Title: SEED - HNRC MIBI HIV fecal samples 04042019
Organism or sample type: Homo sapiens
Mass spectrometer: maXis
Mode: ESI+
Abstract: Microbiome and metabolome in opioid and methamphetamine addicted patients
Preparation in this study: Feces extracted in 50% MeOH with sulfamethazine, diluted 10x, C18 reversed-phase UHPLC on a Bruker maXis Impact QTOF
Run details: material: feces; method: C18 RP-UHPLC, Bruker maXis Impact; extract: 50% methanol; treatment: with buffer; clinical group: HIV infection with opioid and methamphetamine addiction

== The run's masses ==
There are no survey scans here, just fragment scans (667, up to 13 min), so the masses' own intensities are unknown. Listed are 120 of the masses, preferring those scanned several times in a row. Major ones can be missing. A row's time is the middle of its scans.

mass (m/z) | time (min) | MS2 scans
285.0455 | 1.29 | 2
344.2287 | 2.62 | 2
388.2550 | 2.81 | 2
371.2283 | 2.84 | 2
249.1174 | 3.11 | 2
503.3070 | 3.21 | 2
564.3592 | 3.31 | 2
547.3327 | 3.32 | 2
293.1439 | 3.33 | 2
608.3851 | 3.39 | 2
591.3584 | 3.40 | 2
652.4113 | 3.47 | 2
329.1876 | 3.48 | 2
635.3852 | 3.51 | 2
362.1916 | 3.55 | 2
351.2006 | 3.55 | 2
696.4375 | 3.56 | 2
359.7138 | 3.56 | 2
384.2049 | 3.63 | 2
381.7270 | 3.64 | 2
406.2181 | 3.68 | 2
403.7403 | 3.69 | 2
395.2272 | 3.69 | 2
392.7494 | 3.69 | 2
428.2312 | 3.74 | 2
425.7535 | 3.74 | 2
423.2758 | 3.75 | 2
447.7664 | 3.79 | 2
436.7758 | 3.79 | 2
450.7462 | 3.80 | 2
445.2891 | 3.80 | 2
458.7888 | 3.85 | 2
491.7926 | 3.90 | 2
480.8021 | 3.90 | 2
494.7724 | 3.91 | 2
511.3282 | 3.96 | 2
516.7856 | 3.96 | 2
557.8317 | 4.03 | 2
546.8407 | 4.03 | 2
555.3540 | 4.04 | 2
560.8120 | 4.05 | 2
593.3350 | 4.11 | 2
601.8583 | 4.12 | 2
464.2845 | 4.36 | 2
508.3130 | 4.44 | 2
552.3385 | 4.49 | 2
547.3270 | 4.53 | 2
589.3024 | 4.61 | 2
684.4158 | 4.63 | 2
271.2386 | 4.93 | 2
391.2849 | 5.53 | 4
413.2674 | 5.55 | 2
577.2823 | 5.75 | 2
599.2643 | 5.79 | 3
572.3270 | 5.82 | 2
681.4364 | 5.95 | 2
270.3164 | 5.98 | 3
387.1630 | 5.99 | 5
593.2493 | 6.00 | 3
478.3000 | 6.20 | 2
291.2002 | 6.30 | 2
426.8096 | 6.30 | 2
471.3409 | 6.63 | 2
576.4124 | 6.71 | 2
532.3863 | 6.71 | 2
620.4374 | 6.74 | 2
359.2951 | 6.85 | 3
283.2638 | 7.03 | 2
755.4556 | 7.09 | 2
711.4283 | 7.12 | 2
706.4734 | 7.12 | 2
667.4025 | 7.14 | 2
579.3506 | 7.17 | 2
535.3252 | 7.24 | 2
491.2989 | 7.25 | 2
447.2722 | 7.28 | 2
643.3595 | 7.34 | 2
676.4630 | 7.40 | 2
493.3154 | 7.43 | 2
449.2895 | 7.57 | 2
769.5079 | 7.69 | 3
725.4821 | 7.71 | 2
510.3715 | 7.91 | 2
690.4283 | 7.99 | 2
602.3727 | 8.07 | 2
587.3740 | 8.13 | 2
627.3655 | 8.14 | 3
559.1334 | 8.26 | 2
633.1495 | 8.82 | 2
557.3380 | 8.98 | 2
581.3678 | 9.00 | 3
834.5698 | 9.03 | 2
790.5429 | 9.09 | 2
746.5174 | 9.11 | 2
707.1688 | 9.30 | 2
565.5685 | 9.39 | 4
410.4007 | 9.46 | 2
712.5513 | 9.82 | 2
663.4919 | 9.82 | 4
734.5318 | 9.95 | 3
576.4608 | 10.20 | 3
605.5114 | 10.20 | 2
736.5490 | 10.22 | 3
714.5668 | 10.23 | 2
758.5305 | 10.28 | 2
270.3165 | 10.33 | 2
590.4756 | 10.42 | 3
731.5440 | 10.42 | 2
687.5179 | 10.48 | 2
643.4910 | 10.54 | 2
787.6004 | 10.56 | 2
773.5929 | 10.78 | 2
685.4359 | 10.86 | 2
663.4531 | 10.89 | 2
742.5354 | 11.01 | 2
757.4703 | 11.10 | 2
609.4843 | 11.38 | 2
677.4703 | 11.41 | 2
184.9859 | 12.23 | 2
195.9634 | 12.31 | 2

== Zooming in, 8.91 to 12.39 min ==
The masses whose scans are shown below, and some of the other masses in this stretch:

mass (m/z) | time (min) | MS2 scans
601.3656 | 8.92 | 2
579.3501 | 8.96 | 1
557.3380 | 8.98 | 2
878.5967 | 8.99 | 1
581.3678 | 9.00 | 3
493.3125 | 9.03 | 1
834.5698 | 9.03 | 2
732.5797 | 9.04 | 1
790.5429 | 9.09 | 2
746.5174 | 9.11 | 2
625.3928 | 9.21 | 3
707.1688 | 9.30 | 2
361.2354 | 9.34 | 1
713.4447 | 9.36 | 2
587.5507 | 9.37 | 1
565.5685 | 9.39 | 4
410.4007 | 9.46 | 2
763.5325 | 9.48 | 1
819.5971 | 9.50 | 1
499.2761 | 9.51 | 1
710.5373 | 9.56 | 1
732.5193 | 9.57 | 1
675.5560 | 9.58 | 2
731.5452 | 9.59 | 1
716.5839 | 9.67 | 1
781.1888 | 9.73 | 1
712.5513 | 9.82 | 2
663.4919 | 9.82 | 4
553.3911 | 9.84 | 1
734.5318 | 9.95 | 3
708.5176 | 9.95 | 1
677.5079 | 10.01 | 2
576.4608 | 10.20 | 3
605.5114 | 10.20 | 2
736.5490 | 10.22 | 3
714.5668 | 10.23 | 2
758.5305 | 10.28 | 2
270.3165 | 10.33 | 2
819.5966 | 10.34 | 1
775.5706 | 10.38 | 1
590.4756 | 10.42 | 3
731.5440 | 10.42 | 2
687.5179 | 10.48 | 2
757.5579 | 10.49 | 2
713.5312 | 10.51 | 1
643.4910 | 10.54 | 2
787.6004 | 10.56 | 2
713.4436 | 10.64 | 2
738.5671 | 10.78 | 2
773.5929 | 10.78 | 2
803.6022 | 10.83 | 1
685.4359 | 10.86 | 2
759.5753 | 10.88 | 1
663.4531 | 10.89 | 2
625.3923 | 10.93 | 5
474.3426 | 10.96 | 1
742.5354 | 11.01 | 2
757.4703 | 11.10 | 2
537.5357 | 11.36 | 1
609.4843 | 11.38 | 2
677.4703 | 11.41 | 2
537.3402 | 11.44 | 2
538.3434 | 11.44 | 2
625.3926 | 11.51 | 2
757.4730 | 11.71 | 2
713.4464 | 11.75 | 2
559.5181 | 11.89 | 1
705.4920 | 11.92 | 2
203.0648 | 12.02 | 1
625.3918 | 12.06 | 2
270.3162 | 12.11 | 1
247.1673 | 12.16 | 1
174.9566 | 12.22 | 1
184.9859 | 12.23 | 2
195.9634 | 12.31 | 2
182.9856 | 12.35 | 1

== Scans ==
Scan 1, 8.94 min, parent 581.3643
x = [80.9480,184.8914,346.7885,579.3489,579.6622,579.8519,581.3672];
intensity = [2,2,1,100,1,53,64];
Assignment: Best ion formula, uncertain: C40H45N4+.

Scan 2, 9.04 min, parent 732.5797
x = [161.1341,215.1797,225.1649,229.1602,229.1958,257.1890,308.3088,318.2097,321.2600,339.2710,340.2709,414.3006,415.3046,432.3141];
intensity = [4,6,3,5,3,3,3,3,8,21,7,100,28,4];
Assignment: C44H78NO7+; most likely C44H77NO7 as [M+H]+. No structure assigned. (p = 0.85).
Possible structures for C44H77NO7 [M+H]+ (probability): CCCCCCC(O)CCCCCCCCCCC(=O)OC1CCC2(C)C(CCC3C2CC(O)C2(C)C(C(C)CCC(=O)NCC(=O)O)CCC32)C1 (in silico) 0.16; not listed 0.84
Annotated peaks: m/z 215.1797 C16H23+; m/z 229.1602 C16H21O+; m/z 321.2600 C24H33+; m/z 414.3006 C26H40NO3+

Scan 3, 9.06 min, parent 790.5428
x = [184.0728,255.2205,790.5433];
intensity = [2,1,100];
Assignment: Best ion formula, uncertain: C45H77NO8P+. This scan alone may not settle the call. (p = 0.72)

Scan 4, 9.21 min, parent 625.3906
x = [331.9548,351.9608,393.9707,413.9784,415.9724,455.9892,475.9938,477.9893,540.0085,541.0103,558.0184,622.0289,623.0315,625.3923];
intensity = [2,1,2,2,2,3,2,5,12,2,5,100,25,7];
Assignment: Best ion formula, uncertain: C32H58NaO10+. Another ion of the same compound would help confirm this. Some main peaks are unassigned, so the spectrum may be mixed.

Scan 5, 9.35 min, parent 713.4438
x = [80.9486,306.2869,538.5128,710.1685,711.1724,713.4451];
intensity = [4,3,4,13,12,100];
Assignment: Best ion formula, uncertain: C36H66NaO12+. Another ion of the same compound would help confirm this.

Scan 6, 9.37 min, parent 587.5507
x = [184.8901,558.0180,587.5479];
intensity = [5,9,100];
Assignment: Ion formula C36H72N2NaO2+; adduct and structure open. Another ion of the same compound would help confirm this.

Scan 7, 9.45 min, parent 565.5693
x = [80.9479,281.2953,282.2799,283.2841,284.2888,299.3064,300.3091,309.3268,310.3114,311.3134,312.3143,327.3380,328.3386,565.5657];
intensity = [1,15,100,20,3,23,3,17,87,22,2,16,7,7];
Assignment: Likely N-[2-(hexadecanoylamino)ethyl]octadecanamide, CCCCCCCCCCCCCCCCCC(=O)NCCNC(=O)CCCCCCCCCCCCCCC or a close isomer (C36H72N2O2, [M+H]+). (p = 0.73). Class: Fatty Acyls.
Annotated peaks: m/z 281.2953 C18H37N2+; m/z 282.2799 C18H36NO+; m/z 299.3064 C18H39N2O+; m/z 309.3268 C20H41N2+; m/z 310.3114 C20H40NO+; m/z 327.3380 C20H43N2O+; m/z 565.5657 precursor

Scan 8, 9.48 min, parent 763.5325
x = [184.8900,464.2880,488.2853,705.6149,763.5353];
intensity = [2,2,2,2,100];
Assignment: Ion formula C42H76NaO10+; adduct and structure open. Another ion of the same compound would help confirm this.

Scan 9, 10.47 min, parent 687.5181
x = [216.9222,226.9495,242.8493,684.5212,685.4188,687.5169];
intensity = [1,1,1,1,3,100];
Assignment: Reads as inorganic or metal-containing ion. (p = 0.65)

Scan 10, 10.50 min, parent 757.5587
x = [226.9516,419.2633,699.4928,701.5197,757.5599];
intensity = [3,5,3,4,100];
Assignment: Best ion formula, uncertain: C44H78NaO8+. Another ion of the same compound would help confirm this.

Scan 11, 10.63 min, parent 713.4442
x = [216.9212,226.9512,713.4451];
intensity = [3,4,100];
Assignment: Ion formula C36H66NaO12+; adduct and structure open. Another ion of the same compound would help confirm this.

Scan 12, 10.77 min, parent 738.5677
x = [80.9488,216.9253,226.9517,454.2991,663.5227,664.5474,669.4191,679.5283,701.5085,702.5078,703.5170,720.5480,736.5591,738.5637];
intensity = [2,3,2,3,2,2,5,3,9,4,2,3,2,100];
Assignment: Best ion formula, uncertain: C44H77NNaO6+. Another ion of the same compound would help confirm this.

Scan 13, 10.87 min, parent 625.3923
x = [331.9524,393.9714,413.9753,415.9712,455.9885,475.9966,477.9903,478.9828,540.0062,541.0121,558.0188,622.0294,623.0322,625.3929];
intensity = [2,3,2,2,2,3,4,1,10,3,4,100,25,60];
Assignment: Ion formula C32H58NaO10+; adduct and structure open. Another ion of the same compound would help confirm this. Some main peaks are unassigned, so the spectrum may be mixed.

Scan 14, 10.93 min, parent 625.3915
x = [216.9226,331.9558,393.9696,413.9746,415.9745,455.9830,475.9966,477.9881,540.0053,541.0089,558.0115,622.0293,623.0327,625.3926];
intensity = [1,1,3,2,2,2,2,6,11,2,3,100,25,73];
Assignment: Ion formula C32H58NaO10+; adduct and structure open. Another ion of the same compound would help confirm this. Some main peaks are unassigned, so the spectrum may be mixed.

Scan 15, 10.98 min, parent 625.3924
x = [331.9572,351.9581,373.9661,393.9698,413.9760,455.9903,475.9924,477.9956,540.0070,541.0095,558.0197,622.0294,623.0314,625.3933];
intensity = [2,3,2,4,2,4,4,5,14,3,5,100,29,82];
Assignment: Ion formula C32H58NaO10+; adduct and structure open. Another ion of the same compound would help confirm this. Some main peaks are unassigned, so the spectrum may be mixed.

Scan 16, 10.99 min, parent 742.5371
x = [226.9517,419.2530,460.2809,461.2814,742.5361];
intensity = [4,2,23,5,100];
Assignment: Best ion formula, uncertain: C39H78NNaO8P+. This scan alone may not settle the call. (p = 0.73).
Annotated peaks: m/z 419.2530 C19H41NaO6P+; m/z 460.2809 C21H44NNaO6P+; m/z 742.5361 precursor

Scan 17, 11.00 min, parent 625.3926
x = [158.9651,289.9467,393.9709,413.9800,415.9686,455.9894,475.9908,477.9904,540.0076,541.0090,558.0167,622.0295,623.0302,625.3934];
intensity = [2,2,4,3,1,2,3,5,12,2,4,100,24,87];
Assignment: Ion formula C32H58NaO10+; adduct and structure open. Another ion of the same compound would help confirm this. Some main peaks are unassigned, so the spectrum may be mixed.

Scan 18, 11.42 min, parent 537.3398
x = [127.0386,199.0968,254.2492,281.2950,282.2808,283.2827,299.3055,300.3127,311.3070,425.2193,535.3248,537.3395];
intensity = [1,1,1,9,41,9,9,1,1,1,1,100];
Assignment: Best ion formula, uncertain: C28H50NaO8+. Another ion of the same compound would help confirm this.

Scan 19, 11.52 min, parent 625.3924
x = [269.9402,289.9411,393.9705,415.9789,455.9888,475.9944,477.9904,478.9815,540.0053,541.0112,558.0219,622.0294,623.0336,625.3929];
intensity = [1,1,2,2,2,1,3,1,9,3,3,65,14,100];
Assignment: Ion formula C32H58NaO10+; adduct and structure open. Another ion of the same compound would help confirm this.

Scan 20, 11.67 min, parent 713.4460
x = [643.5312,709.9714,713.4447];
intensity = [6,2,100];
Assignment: Best ion formula, uncertain: C36H66NaO12+. Another ion of the same compound would help confirm this.

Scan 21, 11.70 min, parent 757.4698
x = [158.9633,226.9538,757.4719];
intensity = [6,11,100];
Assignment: Best ion formula, uncertain: C38H70NaO13+. Another ion of the same compound would help confirm this.

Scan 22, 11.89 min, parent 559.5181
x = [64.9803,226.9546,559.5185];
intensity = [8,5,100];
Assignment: Reads as inorganic or metal-containing ion. This scan alone may not settle the call. (p = 0.78)

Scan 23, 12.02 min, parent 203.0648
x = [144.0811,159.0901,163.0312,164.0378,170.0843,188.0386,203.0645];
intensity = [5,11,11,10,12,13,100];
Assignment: Ion formula C11H11N2S+; adduct and structure open. This scan alone may not settle the call.

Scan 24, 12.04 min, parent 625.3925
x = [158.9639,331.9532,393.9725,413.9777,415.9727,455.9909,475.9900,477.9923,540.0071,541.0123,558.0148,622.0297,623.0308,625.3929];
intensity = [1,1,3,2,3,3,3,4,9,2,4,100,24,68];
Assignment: Best ion formula, uncertain: C32H58NaO10+. Another ion of the same compound would help confirm this. Some main peaks are unassigned, so the spectrum may be mixed.

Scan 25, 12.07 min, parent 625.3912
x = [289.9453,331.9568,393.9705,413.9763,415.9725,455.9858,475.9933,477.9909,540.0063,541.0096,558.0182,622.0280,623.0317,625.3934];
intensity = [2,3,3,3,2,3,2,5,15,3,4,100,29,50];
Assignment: Best ion formula, uncertain: C32H58NaO10+. Another ion of the same compound would help confirm this. Some main peaks are unassigned, so the spectrum may be mixed.

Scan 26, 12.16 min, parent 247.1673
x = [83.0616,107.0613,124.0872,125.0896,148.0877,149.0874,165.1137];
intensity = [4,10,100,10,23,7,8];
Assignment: Best ion formula, uncertain: C12H19N6+. (p = 0.74).
Annotated peaks: m/z 107.0613 C6H7N2+ (loss of C6H12N4); m/z 124.0872 C6H10N3+ (loss of C6H9N3); m/z 148.0877 C8H10N3+ (loss of C4H9N3); m/z 165.1137 C8H13N4+ (loss of C4H6N2)

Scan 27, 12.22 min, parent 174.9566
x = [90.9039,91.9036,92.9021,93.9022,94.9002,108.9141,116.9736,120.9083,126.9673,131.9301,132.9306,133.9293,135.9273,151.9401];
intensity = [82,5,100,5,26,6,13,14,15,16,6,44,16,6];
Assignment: Reads as inorganic or metal-containing ion. (p = 0.80)

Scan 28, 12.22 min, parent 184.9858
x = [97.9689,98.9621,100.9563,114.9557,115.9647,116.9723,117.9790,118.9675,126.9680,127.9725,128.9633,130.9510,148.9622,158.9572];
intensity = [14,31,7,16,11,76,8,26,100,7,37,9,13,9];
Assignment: Reads as inorganic or metal-containing ion. (p = 0.80)

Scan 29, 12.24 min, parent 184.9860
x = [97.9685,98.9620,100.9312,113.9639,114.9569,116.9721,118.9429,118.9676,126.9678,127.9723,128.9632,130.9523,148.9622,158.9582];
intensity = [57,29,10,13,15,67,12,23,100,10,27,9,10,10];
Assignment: Reads as inorganic or metal-containing ion. (p = 0.80)

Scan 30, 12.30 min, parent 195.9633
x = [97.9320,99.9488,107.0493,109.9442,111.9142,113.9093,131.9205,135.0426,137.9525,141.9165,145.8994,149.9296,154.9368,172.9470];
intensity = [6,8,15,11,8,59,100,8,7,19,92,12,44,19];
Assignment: Reads as inorganic or metal-containing ion. (p = 0.80)

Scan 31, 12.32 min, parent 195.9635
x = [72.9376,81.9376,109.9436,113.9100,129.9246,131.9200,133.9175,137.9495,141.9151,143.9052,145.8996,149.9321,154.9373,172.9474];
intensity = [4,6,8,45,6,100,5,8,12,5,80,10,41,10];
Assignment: Reads as inorganic or metal-containing ion. (p = 0.80)

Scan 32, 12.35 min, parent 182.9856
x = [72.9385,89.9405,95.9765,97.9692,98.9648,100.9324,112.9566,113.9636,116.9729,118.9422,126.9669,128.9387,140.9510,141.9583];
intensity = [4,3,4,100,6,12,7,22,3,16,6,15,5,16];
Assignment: Reads as inorganic or metal-containing ion. (p = 0.80)

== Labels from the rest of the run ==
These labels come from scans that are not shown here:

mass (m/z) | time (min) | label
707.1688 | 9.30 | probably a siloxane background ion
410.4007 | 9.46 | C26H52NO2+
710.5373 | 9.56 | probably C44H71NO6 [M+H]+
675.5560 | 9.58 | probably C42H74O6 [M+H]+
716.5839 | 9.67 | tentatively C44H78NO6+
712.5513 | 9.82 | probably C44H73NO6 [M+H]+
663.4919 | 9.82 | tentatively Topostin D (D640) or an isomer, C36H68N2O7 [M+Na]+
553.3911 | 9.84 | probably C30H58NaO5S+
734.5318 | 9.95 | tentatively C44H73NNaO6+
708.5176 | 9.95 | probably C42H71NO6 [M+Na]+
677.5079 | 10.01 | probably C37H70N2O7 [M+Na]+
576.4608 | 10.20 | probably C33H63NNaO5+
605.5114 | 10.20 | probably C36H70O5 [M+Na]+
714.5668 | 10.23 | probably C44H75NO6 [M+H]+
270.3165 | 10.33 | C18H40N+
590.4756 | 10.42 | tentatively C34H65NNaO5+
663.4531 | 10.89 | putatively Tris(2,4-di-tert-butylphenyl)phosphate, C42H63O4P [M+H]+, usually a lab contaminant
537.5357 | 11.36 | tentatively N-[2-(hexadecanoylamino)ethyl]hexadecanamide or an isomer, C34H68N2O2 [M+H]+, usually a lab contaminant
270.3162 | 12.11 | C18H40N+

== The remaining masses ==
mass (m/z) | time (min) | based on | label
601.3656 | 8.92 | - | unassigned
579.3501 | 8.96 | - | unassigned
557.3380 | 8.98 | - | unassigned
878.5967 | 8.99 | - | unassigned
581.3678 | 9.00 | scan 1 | tentatively C40H45N4+
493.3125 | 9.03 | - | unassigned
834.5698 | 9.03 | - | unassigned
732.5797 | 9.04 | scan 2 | probably C44H77NO7 [M+H]+
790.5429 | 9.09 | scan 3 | tentatively C45H77NO8P+
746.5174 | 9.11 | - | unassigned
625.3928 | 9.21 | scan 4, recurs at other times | tentatively C32H58NaO10+ (the spectrum may be mixed) (perhaps background, or a peak's tail)
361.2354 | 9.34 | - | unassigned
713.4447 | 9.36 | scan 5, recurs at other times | tentatively C36H66NaO12+ (perhaps background, or a peak's tail)
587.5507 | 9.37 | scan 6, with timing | probably [M+Na]+ of the molecule that gives 565.5685 (likely N-[2-(hexadecanoylamino)ethyl]octadecanamide or an isomer), usually a lab contaminant
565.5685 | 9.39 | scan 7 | likely N-[2-(hexadecanoylamino)ethyl]octadecanamide or an isomer, C36H72N2O2 [M+H]+, usually a lab contaminant
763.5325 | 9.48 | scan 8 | probably C42H76NaO10+
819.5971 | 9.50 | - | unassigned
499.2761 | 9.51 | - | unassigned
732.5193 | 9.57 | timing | probably [M+Na]+ of the molecule that gives 710.5373 (C44H71NO6)
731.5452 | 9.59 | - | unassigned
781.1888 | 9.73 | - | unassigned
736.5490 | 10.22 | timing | probably [M+Na]+ of the molecule that gives 714.5668 (C44H75NO6)
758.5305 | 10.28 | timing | probably [M+2Na-H]+ of the molecule that gives 714.5668 (C44H75NO6)
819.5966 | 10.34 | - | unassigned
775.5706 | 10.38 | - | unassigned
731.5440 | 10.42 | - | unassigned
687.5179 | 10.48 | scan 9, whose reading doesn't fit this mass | unassigned
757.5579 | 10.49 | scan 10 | tentatively C44H78NaO8+
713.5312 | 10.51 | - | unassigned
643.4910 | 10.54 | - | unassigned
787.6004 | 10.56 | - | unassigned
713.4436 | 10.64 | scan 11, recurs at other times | probably C36H66NaO12+ (perhaps background, or a peak's tail)
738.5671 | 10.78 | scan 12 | tentatively C44H77NNaO6+
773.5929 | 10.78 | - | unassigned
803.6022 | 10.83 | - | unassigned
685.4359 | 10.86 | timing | probably [M+Na]+ of the molecule that gives 663.4531 (putatively Tris(2,4-di-tert-butylphenyl)phosphate), usually a lab contaminant
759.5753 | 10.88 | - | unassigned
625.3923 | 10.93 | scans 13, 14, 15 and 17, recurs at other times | probably C32H58NaO10+ (the spectrum may be mixed) (perhaps background, or a peak's tail)
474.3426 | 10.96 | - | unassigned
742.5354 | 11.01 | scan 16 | tentatively C39H78NNaO8P+
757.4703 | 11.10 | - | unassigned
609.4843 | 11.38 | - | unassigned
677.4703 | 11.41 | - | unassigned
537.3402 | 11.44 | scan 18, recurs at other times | tentatively C28H50NaO8+ (perhaps background, or a peak's tail)
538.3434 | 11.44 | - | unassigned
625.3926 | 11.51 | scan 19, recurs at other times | probably C32H58NaO10+ (perhaps background, or a peak's tail)
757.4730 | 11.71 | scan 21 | tentatively C38H70NaO13+
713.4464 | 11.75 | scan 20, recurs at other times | tentatively C36H66NaO12+ (perhaps background, or a peak's tail)
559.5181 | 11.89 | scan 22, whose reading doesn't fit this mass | unassigned
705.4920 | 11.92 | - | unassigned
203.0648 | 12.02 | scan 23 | probably C11H11N2S+
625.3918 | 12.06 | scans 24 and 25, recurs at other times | tentatively C32H58NaO10+ (the spectrum may be mixed) (perhaps background, or a peak's tail)
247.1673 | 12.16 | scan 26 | tentatively C12H19N6+
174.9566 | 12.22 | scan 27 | probably an inorganic or metal-containing ion
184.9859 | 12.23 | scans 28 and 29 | probably an inorganic or metal-containing ion
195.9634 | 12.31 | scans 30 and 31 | probably an inorganic or metal-containing ion
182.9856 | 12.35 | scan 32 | probably an inorganic or metal-containing ion

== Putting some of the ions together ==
- At 9.39 min, 2 masses probably come from one molecule, likely N-[2-(hexadecanoylamino)ethyl]octadecanamide or an isomer (C36H72N2O2), usually a lab contaminant: 565.5685 [M+H]+ and 587.5507 [M+Na]+.
- At 9.56 min, 2 masses probably come from one molecule, C44H71NO6: 710.5373 [M+H]+ and 732.5193 [M+Na]+.
- At 10.23 min, 3 masses probably come from one molecule, C44H75NO6: 714.5668 [M+H]+, 736.5490 [M+Na]+ and 758.5305 [M+2Na-H]+.
- At 10.89 min, 2 masses probably come from one molecule, putatively Tris(2,4-di-tert-butylphenyl)phosphate (C42H63O4P), usually a lab contaminant: 663.4531 [M+H]+ and 685.4359 [M+Na]+.